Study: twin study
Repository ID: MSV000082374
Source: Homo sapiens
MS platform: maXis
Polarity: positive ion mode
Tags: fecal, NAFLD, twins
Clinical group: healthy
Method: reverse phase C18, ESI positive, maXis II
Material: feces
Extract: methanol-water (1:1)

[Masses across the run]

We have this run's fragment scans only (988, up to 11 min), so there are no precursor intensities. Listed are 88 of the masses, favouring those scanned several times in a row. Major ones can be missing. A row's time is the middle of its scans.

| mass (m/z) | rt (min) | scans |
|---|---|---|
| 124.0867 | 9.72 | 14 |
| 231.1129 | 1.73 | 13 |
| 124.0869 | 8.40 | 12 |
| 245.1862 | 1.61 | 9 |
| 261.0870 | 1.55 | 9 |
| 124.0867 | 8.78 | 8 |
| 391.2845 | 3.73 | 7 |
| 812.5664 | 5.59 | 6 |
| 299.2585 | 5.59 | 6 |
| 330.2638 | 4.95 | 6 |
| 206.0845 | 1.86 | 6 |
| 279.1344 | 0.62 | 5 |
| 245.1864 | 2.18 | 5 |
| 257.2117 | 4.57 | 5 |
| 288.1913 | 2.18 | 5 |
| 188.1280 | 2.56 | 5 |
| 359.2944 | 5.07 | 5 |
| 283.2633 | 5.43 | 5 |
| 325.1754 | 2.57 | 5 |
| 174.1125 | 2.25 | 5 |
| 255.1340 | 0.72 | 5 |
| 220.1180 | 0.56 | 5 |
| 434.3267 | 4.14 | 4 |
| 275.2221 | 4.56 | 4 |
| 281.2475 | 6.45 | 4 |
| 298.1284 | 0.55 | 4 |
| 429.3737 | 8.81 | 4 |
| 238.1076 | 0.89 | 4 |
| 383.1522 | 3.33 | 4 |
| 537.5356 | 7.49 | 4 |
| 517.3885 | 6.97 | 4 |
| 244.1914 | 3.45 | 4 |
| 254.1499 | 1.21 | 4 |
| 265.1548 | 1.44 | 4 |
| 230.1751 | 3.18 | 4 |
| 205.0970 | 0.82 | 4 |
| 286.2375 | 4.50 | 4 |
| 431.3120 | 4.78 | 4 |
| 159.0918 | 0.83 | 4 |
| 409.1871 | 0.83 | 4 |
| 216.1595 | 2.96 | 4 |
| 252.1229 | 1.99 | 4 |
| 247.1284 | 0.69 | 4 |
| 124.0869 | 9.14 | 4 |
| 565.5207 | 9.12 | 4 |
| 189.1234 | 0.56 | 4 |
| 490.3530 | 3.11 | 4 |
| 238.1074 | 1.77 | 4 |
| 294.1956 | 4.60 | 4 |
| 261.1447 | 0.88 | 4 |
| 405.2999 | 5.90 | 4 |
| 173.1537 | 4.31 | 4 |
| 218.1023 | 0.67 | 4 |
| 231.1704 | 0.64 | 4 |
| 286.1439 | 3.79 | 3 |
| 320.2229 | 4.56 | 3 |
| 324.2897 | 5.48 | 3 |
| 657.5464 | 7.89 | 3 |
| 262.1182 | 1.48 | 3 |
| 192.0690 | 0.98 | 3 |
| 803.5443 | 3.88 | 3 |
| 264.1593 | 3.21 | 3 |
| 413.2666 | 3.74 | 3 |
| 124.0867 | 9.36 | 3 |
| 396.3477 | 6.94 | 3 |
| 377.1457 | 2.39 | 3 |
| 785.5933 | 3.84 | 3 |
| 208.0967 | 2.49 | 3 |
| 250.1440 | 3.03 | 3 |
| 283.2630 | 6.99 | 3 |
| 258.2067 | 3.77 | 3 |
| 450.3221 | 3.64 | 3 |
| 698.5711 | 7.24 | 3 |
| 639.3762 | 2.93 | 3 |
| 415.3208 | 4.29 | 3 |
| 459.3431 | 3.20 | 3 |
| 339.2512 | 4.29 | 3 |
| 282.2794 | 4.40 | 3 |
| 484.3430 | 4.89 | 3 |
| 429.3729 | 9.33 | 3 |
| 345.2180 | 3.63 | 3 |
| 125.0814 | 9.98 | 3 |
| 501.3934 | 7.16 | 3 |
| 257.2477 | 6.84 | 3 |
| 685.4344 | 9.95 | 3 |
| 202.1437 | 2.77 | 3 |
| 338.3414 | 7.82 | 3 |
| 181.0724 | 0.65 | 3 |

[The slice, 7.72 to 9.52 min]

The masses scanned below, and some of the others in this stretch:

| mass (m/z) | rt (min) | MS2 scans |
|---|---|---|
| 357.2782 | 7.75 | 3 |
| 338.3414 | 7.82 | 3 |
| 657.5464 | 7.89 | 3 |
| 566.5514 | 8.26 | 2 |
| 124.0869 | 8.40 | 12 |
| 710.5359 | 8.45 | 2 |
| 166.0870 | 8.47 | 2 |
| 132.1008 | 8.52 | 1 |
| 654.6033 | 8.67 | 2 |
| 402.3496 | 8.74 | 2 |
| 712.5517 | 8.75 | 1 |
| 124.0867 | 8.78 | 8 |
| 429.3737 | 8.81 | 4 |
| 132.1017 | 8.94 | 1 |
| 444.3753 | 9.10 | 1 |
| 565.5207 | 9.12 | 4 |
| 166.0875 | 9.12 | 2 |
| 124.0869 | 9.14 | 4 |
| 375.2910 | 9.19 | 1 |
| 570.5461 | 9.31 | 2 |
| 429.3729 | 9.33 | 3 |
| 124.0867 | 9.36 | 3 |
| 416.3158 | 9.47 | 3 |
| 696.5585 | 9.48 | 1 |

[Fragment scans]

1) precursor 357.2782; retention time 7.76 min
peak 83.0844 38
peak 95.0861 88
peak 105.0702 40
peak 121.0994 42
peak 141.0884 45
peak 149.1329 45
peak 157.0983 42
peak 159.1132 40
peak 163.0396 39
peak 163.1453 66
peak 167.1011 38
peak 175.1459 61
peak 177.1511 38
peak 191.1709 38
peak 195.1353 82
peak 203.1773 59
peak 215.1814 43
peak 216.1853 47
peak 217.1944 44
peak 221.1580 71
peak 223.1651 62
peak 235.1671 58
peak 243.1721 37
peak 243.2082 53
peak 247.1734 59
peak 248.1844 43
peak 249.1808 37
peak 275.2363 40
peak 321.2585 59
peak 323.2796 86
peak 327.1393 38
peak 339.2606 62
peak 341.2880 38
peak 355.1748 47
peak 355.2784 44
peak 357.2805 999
Peaks explained: 321.2585 C24H33+, 149.1329 C11H17+, 95.0861 C7H11+. Best ion formula, uncertain: C24H37O2+.

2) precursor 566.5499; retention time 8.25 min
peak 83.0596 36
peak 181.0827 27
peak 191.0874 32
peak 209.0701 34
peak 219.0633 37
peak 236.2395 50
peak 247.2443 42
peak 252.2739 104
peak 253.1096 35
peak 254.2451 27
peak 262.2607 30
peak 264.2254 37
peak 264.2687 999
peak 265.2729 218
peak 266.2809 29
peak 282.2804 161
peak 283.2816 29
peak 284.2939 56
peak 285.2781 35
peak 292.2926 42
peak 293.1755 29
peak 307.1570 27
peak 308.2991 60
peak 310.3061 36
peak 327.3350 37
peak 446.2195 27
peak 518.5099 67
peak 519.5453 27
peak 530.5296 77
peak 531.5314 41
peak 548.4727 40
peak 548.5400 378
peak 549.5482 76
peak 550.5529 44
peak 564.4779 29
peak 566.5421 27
The fragments point to ceramide: Cer 18:1;O2/18:0, C36H71NO3, [M+H]+.

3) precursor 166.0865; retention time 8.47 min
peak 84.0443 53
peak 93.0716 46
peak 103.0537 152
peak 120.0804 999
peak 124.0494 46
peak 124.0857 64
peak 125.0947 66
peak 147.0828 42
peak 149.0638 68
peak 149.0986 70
Likely formula C9H11NO2 ([M+H]+, ion C9H12NO2+). A better scan would help confirm this. Estimated probability 0.72.
Candidates for C9H11NO2 [M+H]+, with the chance of each: Phenylalanine, NC(Cc1ccccc1)C(=O)O (12%) | not listed (88%)

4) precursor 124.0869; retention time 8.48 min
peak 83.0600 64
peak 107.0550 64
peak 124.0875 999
Composition C6H10N3+; not identified further. Estimated probability 0.99. Class: Diazines.

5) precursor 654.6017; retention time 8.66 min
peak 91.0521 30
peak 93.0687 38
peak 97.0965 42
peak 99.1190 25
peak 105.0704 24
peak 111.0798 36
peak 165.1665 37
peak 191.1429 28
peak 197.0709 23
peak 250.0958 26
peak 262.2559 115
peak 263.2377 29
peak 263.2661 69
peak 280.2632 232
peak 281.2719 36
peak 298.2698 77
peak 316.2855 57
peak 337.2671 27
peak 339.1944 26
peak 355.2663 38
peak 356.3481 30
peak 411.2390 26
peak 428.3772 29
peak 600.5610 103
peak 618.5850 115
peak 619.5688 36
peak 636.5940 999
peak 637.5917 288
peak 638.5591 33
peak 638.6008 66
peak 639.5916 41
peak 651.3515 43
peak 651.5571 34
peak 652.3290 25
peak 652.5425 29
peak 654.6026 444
Likely the lipid Cer 40:1;O4 (C40H79NO5, [M+H]+). Estimated probability 0.76.

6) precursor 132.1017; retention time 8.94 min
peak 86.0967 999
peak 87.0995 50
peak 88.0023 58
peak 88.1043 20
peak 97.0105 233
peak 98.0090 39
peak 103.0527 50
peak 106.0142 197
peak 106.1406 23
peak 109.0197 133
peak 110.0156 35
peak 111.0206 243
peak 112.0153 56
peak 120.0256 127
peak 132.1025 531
Likely formula C6H13NO2 ([M+H]+, ion C6H14NO2+). Estimated probability 0.95. Class: Carboxylic acids and derivatives.
Candidates for C6H13NO2 [M+H]+, with the chance of each: Leucine, CC(C)CC(N)C(=O)O (45%) | Isoleucine, CCC(C)C(N)C(=O)O (9%) | not listed (46%)

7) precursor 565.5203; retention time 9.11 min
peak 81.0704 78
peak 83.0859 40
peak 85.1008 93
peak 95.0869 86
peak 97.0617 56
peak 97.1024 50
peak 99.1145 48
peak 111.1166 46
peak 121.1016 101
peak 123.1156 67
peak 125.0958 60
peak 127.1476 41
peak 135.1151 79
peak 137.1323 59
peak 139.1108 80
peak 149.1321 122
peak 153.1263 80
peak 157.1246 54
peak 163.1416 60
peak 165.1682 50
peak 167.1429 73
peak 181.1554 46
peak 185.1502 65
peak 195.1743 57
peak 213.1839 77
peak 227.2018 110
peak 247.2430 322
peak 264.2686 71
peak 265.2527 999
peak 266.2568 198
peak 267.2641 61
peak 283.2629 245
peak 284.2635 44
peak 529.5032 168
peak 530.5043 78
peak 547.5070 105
Assigned product ions: 283.2629 C18H35O2+, 265.2527 C18H33O+, 247.2430 C18H31+. Composition C36H69O4+; not identified further. Estimated probability 1.00. Class: Fatty Acyls.

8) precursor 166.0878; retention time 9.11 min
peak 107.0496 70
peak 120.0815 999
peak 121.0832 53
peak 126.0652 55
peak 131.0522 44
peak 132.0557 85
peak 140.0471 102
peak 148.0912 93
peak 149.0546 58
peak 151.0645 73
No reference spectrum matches. No formula scored well. Losses from the precursor: CH2O2 to 120.0815. Low-mass fragments fit 107.0496 C7H7O+.

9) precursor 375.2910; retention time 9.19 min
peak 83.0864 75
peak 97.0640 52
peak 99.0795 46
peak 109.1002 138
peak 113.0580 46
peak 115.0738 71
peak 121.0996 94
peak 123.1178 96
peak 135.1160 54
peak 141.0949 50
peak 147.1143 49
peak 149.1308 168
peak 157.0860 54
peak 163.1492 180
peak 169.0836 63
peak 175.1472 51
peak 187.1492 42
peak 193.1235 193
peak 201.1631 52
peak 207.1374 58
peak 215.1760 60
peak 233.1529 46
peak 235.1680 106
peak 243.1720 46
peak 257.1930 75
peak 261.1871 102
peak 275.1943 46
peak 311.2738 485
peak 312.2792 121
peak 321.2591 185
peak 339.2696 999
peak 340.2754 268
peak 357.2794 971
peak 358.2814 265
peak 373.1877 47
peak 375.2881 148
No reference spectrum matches. No formula scored well. Losses from the precursor: H2O to 357.2794, 2 H2O to 339.2696, 3 H2O to 321.2591, CH2O2 + H2O to 311.2738. Low-mass fragments fit 157.0860 C8H13O3+.

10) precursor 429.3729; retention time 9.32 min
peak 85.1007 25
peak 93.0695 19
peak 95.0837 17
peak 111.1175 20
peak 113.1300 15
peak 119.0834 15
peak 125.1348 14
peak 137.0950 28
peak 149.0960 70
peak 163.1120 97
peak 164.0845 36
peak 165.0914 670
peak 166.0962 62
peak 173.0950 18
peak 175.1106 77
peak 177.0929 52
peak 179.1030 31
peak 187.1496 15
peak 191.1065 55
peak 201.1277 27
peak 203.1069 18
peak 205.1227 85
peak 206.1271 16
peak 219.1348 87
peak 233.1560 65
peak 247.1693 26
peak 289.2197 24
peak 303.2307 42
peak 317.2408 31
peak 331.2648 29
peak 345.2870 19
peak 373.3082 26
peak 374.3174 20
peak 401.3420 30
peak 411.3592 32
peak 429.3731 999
Fragment formulas: 205.1227 C13H17O2+, 165.0914 C10H13O2+, 163.1120 C11H15O+, 149.0960 C10H13O+. Composition C29H49O2+; not identified further. Estimated probability 0.99.

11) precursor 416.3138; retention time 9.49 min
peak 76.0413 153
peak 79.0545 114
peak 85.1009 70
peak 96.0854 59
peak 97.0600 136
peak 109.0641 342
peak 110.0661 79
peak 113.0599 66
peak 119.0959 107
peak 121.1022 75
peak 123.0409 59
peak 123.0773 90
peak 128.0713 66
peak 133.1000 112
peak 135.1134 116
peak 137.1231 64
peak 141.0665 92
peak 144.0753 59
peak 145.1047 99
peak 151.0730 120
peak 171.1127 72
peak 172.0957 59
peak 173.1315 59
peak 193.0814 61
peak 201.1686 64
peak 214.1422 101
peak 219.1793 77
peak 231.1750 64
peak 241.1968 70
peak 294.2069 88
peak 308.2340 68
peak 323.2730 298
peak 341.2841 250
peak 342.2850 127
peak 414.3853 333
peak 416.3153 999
Best ion formula, uncertain: C26H42NO3+. A better scan would help confirm this.

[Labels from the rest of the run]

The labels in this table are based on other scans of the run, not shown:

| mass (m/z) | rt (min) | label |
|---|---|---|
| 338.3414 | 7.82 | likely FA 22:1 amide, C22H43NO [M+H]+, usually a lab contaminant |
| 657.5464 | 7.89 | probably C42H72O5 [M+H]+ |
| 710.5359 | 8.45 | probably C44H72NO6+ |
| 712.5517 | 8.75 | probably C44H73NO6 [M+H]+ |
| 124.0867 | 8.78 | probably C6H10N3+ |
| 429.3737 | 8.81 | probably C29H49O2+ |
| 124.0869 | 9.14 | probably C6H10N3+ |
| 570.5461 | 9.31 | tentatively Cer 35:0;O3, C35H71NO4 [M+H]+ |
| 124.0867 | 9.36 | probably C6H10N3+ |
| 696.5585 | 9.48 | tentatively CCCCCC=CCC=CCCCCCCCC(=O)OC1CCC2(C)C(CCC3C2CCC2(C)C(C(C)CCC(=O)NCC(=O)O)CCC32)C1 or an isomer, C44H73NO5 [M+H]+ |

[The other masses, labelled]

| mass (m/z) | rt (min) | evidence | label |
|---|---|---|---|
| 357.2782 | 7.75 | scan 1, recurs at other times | tentatively C24H37O2+ (perhaps background, or a peak's tail) |
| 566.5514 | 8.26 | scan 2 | Cer 18:1;O2/18:0, C36H71NO3 [M+H]+ |
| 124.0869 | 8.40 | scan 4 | C6H10N3+ |
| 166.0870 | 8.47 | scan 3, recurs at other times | probably C9H11NO2 [M+H]+ (perhaps background, or a peak's tail) |
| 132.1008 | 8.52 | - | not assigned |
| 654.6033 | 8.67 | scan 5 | likely Cer 40:1;O4, C40H79NO5 [M+H]+ |
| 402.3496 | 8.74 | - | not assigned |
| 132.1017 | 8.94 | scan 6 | probably C6H13NO2 [M+H]+ |
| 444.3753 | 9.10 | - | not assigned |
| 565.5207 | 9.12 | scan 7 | C36H69O4+ |
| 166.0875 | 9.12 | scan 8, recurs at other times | not assigned (perhaps background, or a peak's tail) |
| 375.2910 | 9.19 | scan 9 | not assigned |
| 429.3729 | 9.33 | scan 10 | C29H49O2+ |
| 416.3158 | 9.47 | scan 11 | tentatively C26H42NO3+ |